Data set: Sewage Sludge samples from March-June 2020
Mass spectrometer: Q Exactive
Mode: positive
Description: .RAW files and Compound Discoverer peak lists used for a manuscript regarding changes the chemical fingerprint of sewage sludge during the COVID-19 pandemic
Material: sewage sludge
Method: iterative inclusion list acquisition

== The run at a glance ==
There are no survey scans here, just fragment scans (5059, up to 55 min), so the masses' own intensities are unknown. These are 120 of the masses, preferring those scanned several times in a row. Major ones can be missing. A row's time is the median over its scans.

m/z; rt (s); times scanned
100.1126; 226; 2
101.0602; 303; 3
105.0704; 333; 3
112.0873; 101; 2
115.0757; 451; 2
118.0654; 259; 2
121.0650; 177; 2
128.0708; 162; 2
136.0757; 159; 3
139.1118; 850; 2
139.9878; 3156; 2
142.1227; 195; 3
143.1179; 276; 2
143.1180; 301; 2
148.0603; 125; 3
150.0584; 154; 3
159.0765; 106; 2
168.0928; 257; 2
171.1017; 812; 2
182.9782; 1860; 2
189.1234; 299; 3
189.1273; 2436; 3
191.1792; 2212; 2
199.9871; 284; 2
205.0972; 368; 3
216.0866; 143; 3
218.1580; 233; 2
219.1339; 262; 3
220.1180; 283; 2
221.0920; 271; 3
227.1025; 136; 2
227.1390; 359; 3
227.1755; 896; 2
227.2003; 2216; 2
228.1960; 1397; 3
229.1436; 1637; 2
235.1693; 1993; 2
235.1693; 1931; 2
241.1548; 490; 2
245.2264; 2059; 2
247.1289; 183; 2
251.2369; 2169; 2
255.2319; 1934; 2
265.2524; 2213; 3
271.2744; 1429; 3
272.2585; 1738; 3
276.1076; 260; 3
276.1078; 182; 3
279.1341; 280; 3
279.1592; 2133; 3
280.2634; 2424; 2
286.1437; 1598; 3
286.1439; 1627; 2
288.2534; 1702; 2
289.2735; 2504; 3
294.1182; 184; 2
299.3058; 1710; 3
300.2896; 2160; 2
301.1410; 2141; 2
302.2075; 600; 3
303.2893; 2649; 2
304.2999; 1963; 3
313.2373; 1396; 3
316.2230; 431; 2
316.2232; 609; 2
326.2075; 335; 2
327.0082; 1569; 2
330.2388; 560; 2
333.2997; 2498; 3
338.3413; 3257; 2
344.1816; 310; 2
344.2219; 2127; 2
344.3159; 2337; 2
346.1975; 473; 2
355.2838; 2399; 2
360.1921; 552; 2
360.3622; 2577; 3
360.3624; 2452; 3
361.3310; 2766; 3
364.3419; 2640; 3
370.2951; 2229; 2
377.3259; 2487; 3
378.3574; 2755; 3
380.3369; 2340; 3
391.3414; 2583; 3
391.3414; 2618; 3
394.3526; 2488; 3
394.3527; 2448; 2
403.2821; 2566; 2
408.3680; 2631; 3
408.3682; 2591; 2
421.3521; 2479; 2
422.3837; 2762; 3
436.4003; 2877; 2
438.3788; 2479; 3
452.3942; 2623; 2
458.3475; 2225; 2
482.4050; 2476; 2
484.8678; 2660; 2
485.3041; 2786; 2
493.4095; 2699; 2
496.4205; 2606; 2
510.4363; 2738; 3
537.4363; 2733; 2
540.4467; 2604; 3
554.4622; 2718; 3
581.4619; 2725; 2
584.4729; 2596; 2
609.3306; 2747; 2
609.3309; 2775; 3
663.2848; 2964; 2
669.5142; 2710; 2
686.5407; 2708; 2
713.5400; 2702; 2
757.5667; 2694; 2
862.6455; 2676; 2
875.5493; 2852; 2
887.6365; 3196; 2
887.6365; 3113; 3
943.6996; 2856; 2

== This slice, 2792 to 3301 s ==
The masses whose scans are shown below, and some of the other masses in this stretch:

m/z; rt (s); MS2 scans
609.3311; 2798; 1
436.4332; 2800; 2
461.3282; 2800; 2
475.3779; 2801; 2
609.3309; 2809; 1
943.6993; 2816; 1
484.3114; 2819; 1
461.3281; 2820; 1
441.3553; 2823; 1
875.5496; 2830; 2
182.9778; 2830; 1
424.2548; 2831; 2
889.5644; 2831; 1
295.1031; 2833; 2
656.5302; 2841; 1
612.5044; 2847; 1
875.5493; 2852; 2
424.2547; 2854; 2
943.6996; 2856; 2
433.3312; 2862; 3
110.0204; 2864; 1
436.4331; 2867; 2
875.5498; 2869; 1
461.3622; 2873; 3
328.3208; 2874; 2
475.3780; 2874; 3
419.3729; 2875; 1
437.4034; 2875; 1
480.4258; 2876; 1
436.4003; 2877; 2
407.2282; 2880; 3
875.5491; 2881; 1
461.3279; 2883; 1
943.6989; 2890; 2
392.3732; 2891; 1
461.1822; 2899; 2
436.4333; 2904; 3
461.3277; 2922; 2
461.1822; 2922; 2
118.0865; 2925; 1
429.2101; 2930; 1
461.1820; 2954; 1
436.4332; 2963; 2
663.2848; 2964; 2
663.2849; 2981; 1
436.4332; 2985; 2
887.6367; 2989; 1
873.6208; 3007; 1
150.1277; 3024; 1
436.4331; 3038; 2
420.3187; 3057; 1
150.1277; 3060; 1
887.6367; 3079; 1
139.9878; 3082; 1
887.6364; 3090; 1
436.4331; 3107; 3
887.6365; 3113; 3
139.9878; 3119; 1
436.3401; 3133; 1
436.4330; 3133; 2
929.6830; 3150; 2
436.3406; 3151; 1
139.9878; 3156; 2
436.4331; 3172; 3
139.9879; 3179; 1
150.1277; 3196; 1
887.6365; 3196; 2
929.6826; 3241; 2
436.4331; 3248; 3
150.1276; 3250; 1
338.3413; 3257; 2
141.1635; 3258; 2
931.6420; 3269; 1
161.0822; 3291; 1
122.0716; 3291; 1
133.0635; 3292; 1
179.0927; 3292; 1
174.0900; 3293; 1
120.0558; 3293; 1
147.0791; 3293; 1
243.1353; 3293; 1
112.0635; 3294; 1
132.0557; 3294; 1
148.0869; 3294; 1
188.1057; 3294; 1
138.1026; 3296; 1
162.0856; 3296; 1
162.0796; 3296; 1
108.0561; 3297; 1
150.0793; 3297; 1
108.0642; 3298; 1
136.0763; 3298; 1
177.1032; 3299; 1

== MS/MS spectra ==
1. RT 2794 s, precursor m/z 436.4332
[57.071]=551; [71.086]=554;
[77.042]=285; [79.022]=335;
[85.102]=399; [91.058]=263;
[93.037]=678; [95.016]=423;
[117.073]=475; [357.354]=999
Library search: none. No formula scored well. Small ions: 85.102 C6H13+, 71.086 C5H11+.

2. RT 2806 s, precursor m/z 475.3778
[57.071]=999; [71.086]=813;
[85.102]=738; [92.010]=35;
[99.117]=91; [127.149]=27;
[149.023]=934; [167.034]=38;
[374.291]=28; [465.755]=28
C30H51O4+; most likely C30H50O4 as [M+H]+. No structure assigned.
Structure candidates for C30H50O4 [M+H]+, most likely first:
bis(9-methyldecyl) benzene-1,2-dicarboxylate, CC(C)CCCCCCCCOC(=O)c1ccccc1C(=O)OCCCCCCCCC(C)C: 15%
Diundecyl phthalate, CCCCCCCCCCCOC(=O)c1ccccc1C(=O)OCCCCCCCCCCC: 7%
bis(3,7,7-trimethyloctyl) benzene-1,2-dicarboxylate, CC(CCCC(C)(C)C)CCOC(=O)c1ccccc1C(=O)OCCC(C)CCCC(C)(C)C: 5%
something else: 73%
Peak formulas, by exact mass:
57.071 C4H9+
71.086 C5H11+
85.102 C6H13+
99.117 C7H15+
149.023 C8H5O3+

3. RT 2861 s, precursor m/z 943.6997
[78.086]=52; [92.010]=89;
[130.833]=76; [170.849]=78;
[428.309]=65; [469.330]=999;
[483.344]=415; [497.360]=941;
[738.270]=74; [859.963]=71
Ion formula probably C58H96NaO8+.

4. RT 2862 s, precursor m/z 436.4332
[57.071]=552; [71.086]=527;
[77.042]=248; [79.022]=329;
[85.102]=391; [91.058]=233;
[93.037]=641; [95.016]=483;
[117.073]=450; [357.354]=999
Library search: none. No formula scored well. Small ions: 85.102 C6H13+.

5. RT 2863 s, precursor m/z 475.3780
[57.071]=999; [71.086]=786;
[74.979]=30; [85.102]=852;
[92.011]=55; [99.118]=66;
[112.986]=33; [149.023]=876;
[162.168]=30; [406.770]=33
C30H51O4+; most likely C30H50O4 as [M+H]+. No structure assigned.
Structure candidates for C30H50O4 [M+H]+, most likely first:
bis(9-methyldecyl) benzene-1,2-dicarboxylate, CC(C)CCCCCCCCOC(=O)c1ccccc1C(=O)OCCCCCCCCC(C)C: 15%
Diundecyl phthalate, CCCCCCCCCCCOC(=O)c1ccccc1C(=O)OCCCCCCCCCCC: 7%
bis(3,7,7-trimethyloctyl) benzene-1,2-dicarboxylate, CC(CCCC(C)(C)C)CCOC(=O)c1ccccc1C(=O)OCCC(C)CCCC(C)(C)C: 5%
something else: 73%
Peak formulas, by exact mass:
57.071 C4H9+
71.086 C5H11+
85.102 C6H13+
99.118 C7H15+
149.023 C8H5O3+

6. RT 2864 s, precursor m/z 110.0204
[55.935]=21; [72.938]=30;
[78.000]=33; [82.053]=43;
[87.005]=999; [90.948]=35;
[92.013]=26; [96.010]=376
Likely inorganic or metal-containing ion.

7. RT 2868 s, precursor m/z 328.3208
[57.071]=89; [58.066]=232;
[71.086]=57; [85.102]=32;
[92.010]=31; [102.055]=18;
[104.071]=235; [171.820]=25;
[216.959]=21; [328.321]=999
Likely carboxymethyl-hexadecyl-dimethylazanium, CCCCCCCCCCCCCCCC[N+](C)(C)CC(=O)[O-] or a close isomer (C20H41NO2, [M+H]+).
Peak formulas, by exact mass:
57.071 C4H9+
58.066 C3H8N+
71.086 C5H11+
85.102 C6H13+
102.055 C4H8NO2+
104.071 C4H10NO2+
328.321 C20H42NO2+ precursor

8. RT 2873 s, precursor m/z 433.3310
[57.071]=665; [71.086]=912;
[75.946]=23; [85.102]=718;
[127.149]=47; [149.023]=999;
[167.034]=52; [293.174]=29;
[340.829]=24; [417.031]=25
C27H45O4+; most likely C27H44O4 as [M+H]+. No structure assigned. Likely class: Benzene and substituted derivatives.
Structure candidates for C27H44O4 [M+H]+, most likely first:
CC(C)CCCCCCCOC(=O)c1ccccc1C(=O)OCCCCCCC(C)C: 14%
2-O-decyl 1-O-nonyl benzene-1,2-dicarboxylate, CCCCCCCCCCOC(=O)c1ccccc1C(=O)OCCCCCCCCC: 9%
something else: 77%
Peak formulas, by exact mass:
57.071 C4H9+
71.086 C5H11+
85.102 C6H13+
127.149 C9H19+
149.023 C8H5O3+
167.034 C8H7O4+

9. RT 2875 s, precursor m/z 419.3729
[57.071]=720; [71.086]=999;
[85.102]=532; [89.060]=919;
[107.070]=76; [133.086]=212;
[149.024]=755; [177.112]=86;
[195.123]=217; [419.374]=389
Ion formula probably C24H51O5+.
Structure candidates for C24H50O5 [M+H]+, most likely first:
2-[2-[2-(2-hexadecoxyethoxy)ethoxy]ethoxy]ethanol, CCCCCCCCCCCCCCCCOCCOCCOCCOCCO: 49%
something else: 51%
Peak formulas, by exact mass:
57.071 C4H9+
71.086 C5H11+
85.102 C6H13+
107.070 C4H11O3+
195.123 C8H19O5+
419.374 C24H51O5+ precursor

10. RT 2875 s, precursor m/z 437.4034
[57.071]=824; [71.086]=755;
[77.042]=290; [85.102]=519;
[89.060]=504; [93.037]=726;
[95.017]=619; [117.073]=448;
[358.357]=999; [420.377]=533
Ion formula probably C24H54NO5+. The selected precursor is its M+1 isotope peak.

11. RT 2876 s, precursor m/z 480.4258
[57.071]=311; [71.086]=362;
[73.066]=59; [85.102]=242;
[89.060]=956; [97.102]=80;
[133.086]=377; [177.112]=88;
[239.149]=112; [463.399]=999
C26H58NO6+; most likely C26H54O6 as [M+NH4]+. No structure assigned.
Structure candidates for C26H54O6 [M+NH4]+, most likely first:
2-[2-[2-[2-(2-hexadecoxyethoxy)ethoxy]ethoxy]ethoxy]ethanol, CCCCCCCCCCCCCCCCOCCOCCOCCOCCOCCO: 48%
something else: 52%
Peak formulas, by exact mass:
57.071 C4H9+
71.086 C5H11+
73.066 C4H9O+
85.102 C6H13+
97.102 C7H13+

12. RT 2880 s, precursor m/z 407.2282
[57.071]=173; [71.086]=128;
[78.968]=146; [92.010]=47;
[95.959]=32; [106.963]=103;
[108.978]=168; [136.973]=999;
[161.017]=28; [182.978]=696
C20H39O4S2+; most likely C20H38O4S2 as [M+H]+. No structure assigned.
Structure candidates for C20H38O4S2 [M+H]+, most likely first:
CCCCC(CC)COC(=O)CSSCC(=O)OCC(CC)CCCC: 40%
CC(C)CCCCCOC(=O)CSSCC(=O)OCCCCCC(C)C: 6%
octyl 2-[(2-octoxy-2-oxoethyl)disulfanyl]acetate, CCCCCCCCOC(=O)CSSCC(=O)OCCCCCCCC: 4%
something else: 50%
Peak formulas, by exact mass:
57.071 C4H9+
71.086 C5H11+
78.968 CH3S2+
106.963 C2H3OS2+
108.978 C2H5OS2+
136.973 C3H5O2S2+
182.978 C4H7O4S2+

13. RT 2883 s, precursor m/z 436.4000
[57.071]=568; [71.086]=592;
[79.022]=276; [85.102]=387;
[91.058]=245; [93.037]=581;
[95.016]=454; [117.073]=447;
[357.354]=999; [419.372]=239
Ion formula C24H54NO5+; adduct and structure open. This scan alone may not settle the call.

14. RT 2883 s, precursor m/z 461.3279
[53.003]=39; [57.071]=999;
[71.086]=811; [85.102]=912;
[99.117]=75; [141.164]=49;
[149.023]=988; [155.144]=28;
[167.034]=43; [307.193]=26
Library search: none. No formula scored well. Small ions: 99.117 C7H15+, 85.102 C6H13+, 71.086 C5H11+.

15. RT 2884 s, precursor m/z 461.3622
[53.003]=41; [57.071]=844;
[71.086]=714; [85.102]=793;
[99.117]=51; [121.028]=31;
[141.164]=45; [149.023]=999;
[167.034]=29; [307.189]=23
Tentatively CC(C)CCCCCCCCOC(=O)c1ccccc1C(=O)OCCCCCCCC(C)C or a related isomer (C29H48O4, [M+H]+).
Structure candidates for C29H48O4 [M+H]+, most likely first:
CC(C)CCCCCCCCOC(=O)c1ccccc1C(=O)OCCCCCCCC(C)C: 16%
1-O-decyl 2-O-undecyl benzene-1,2-dicarboxylate, CCCCCCCCCCCOC(=O)c1ccccc1C(=O)OCCCCCCCCCC: 8%
CC(C)CCCCCCCCCCOC(=O)c1ccccc1C(=O)OCCCCCC(C)C: 5%
1-O-decyl 2-O-(9-methyldecyl) benzene-1,2-dicarboxylate, CCCCCCCCCCOC(=O)c1ccccc1C(=O)OCCCCCCCCC(C)C: 4%
2-O-(8-methylnonyl) 1-O-undecyl benzene-1,2-dicarboxylate, CCCCCCCCCCCOC(=O)c1ccccc1C(=O)OCCCCCCCC(C)C: 3%
something else: 64%
Peak formulas, by exact mass:
53.003 C3HO+
57.071 C4H9+
71.086 C5H11+
85.102 C6H13+
99.117 C7H15+
141.164 C10H21+
149.023 C8H5O3+

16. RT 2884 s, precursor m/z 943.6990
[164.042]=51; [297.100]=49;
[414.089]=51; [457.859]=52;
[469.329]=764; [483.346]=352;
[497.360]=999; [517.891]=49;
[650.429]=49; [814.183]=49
Ion formula probably C58H96NaO8+.

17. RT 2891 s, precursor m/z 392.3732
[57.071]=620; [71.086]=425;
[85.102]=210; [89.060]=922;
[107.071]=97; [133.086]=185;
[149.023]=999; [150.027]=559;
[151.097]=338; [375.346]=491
C22H50NO4+; most likely C22H46O4 as [M+NH4]+. No structure assigned.
Structure candidates for C22H46O4 [M+NH4]+, most likely first:
2-[2-(2-hexadecoxyethoxy)ethoxy]ethanol, CCCCCCCCCCCCCCCCOCCOCCOCCO: 52%
2-[2-[2-(2-hexyldecoxy)ethoxy]ethoxy]ethanol, CCCCCCCCC(CCCCCC)COCCOCCOCCO: 4%
CC(C)CCCCCCCCCCCCCOCCOCCOCCO (in silico): 3%
something else: 41%
Peak formulas, by exact mass:
57.071 C4H9+
71.086 C5H11+
85.102 C6H13+
107.071 C4H11O3+
151.097 C6H15O4+

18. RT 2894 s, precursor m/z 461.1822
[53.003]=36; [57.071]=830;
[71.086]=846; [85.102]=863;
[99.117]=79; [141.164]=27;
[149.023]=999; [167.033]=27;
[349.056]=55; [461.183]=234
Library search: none. No formula scored well. Small ions: 99.117 C7H15+, 85.102 C6H13+, 71.086 C5H11+.

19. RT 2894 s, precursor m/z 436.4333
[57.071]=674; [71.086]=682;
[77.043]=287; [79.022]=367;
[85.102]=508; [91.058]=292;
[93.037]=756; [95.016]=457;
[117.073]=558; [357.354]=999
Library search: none. No formula scored well. Small ions: 85.102 C6H13+.

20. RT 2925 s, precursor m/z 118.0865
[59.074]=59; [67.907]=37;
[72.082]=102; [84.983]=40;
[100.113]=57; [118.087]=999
Ion formula C5H12NO2+; adduct and structure open.
Peak formulas, by exact mass:
72.082 C4H10N+ (CH2O2 lost)
118.087 C5H12NO2+ precursor

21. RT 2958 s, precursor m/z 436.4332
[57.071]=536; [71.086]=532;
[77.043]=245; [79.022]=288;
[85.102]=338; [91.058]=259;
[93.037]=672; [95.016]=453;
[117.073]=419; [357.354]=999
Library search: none. No formula scored well. Small ions: 85.102 C6H13+, 71.086 C5H11+.

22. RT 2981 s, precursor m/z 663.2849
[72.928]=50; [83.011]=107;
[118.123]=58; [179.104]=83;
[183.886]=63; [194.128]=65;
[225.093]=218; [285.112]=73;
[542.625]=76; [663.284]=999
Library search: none. No formula scored well. Small ions: 118.123 C6H16NO+.

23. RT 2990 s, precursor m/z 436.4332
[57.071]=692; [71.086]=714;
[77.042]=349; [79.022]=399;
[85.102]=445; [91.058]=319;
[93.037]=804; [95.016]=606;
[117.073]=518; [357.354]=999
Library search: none. No formula scored well. Small ions: 85.102 C6H13+, 71.086 C5H11+.

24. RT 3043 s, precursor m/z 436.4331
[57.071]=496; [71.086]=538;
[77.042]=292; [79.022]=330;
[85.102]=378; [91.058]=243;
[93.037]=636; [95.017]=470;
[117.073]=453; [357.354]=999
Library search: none. No formula scored well. Small ions: 85.102 C6H13+.

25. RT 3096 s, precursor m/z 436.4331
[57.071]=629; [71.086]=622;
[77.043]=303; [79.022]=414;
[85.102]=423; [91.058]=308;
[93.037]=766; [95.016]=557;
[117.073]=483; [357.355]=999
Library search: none. No formula scored well. Small ions: 85.102 C6H13+.

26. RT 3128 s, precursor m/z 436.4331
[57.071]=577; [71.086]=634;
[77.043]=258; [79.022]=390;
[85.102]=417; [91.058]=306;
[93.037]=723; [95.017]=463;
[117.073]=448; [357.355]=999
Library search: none. No formula scored well. Small ions: 85.102 C6H13+.

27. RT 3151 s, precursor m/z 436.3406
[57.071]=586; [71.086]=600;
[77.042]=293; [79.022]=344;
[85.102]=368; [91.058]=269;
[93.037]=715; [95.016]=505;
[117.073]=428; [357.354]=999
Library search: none. No formula scored well. Small ions: 85.102 C6H13+, 71.086 C5H11+.

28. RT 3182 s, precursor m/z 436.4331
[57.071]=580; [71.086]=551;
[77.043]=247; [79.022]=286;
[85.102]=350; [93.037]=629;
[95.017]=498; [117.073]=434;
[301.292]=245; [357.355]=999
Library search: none. No formula scored well. Small ions: 85.102 C6H13+.

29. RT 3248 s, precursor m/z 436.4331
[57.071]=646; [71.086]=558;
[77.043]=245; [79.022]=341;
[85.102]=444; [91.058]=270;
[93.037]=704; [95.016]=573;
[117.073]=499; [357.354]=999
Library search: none. No formula scored well. Small ions: 85.102 C6H13+, 71.086 C5H11+.

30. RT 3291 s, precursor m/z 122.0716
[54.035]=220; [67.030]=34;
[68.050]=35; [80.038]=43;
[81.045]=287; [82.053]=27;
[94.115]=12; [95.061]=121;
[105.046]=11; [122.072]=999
Ion formula C6H8N3+; adduct and structure open.
Peak formulas, by exact mass:
54.035 C3H4N+ (C3H4N2 lost)
67.030 C3H3N2+ (C3H5N lost)
68.050 C4H6N+ (C2H2N2 lost)
80.038 C4H4N2+•
81.045 C4H5N2+ (C2H3N lost)
95.061 C5H7N2+ (HCN lost)
122.072 C6H8N3+ precursor

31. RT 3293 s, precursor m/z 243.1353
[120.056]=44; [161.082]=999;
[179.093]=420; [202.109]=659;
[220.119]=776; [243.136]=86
Ion formula C12H15N6+; adduct and structure open. Another ion of the same compound would help confirm this.
Peak formulas, by exact mass:
120.056 C6H6N3+
161.082 C8H9N4+ (C4H6N2 lost)
202.109 C10H12N5+ (C2H3N lost)
243.136 C12H15N6+ precursor

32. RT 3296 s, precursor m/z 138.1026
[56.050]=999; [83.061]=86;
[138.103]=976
C7H12N3+; most likely C7H11N3 as [M+H]+. No structure assigned. This scan alone may not settle the call.
Peak formulas, by exact mass:
56.050 C3H6N+ (C4H6N2 lost)
83.061 C4H7N2+ (C3H5N lost)
138.103 C7H12N3+ precursor

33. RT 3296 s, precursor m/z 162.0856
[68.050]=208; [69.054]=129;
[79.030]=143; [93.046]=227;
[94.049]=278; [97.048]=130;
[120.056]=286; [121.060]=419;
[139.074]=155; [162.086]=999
Ion formula C8H9N4+; adduct and structure open. The selected precursor is its M+1 isotope peak.

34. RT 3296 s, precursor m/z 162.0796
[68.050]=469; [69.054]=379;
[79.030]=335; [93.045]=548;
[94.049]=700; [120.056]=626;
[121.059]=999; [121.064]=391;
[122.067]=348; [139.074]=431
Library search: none. No formula scored well. Small ions: 120.056 C6H6N3+, 93.045 C5H5N2+, 79.030 C4H3N2+, 68.050 C4H6N+.

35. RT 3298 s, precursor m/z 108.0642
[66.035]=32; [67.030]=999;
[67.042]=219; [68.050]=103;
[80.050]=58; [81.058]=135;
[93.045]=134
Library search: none. No formula scored well.

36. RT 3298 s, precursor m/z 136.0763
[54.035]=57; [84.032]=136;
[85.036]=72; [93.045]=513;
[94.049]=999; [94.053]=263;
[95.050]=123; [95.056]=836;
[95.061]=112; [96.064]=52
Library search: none. No formula scored well. Small ions: 95.061 C5H7N2+, 93.045 C5H5N2+.

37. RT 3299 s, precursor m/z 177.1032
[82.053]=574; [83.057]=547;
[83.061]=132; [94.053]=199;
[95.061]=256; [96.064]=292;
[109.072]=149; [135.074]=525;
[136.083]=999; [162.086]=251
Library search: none. No formula scored well. Small ions: 95.061 C5H7N2+, 83.061 C4H7N2+.

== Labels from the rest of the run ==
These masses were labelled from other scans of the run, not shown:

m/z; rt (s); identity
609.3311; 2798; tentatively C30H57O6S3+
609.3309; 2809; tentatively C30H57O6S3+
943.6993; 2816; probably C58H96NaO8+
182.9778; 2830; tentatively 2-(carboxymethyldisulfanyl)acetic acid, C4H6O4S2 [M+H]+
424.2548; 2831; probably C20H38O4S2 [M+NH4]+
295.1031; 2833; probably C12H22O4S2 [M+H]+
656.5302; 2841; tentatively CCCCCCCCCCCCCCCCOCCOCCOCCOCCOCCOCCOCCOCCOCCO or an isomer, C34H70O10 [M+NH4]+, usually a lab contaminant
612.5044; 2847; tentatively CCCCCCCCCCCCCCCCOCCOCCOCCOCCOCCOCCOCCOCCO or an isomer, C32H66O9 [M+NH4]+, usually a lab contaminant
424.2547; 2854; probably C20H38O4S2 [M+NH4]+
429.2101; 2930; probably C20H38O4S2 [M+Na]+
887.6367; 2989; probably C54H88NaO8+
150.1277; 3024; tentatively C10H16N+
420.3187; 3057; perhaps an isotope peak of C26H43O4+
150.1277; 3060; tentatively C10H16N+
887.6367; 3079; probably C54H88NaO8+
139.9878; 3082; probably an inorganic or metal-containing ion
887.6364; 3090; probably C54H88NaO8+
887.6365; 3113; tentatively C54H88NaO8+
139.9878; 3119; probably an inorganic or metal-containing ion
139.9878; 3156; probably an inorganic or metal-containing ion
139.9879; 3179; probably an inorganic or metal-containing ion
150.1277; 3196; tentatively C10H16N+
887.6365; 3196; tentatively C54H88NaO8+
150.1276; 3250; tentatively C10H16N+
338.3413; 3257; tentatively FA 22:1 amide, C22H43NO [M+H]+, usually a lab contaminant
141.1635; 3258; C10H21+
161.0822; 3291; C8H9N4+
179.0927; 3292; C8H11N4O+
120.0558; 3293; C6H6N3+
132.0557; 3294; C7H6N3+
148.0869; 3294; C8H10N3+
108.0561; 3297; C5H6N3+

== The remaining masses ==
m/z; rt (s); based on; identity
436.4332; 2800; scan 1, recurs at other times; unknown (perhaps background, or a peak's tail)
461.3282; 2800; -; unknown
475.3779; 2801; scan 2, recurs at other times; probably C30H50O4 [M+H]+ (perhaps background, or a peak's tail)
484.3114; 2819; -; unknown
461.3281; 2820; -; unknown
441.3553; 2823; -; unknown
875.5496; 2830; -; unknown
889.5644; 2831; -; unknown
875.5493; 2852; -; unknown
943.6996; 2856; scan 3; tentatively C58H96NaO8+
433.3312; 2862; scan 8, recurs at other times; probably C27H44O4 [M+H]+ (perhaps background, or a peak's tail)
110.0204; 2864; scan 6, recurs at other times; probably an inorganic or metal-containing ion (perhaps background, or a peak's tail)
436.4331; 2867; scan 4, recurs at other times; unknown (perhaps background, or a peak's tail)
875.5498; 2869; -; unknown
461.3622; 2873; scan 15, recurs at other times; tentatively CC(C)CCCCCCCCOC(=O)c1ccccc1C(=O)OCCCCCCCC(C)C or an isomer, C29H48O4 [M+H]+, usually a lab contaminant (perhaps background, or a peak's tail)
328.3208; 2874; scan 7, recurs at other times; likely carboxymethyl-hexadecyl-dimethylazanium or an isomer, C20H41NO2 [M+H]+, usually a lab contaminant (perhaps background, or a peak's tail)
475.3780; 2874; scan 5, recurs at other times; probably C30H50O4 [M+H]+ (perhaps background, or a peak's tail)
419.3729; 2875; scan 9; tentatively C24H51O5+
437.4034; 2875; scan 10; perhaps an isotope peak of C24H54NO5+
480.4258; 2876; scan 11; probably C26H54O6 [M+NH4]+
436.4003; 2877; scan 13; probably C24H54NO5+
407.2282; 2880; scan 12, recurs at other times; probably C20H38O4S2 [M+H]+ (perhaps background, or a peak's tail)
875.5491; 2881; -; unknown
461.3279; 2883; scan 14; unknown
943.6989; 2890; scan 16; tentatively C58H96NaO8+
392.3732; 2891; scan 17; probably C22H46O4 [M+NH4]+
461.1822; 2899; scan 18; unknown
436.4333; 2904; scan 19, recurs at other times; unknown (perhaps background, or a peak's tail)
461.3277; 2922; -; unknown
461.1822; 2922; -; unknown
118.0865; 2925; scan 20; C5H12NO2+
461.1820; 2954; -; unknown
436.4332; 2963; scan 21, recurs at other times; unknown (perhaps background, or a peak's tail)
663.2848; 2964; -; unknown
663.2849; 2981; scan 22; unknown
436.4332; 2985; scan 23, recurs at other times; unknown (perhaps background, or a peak's tail)
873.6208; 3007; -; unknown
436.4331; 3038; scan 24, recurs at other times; unknown (perhaps background, or a peak's tail)
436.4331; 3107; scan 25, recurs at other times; unknown (perhaps background, or a peak's tail)
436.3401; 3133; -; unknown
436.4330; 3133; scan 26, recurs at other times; unknown (perhaps background, or a peak's tail)
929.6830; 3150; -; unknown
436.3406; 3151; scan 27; unknown
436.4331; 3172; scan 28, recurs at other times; unknown (perhaps background, or a peak's tail)
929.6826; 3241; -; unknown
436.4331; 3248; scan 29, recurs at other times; unknown (perhaps background, or a peak's tail)
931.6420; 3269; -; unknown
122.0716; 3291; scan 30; C6H8N3+
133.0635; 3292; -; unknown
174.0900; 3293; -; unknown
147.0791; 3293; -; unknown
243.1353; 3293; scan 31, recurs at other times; probably C12H15N6+ (perhaps background, or a peak's tail)
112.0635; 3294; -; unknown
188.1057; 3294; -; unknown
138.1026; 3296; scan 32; probably C7H11N3 [M+H]+
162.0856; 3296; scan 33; perhaps an isotope peak of C8H9N4+
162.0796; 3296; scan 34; unknown
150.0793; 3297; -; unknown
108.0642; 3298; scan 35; unknown
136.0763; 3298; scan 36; unknown
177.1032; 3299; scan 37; unknown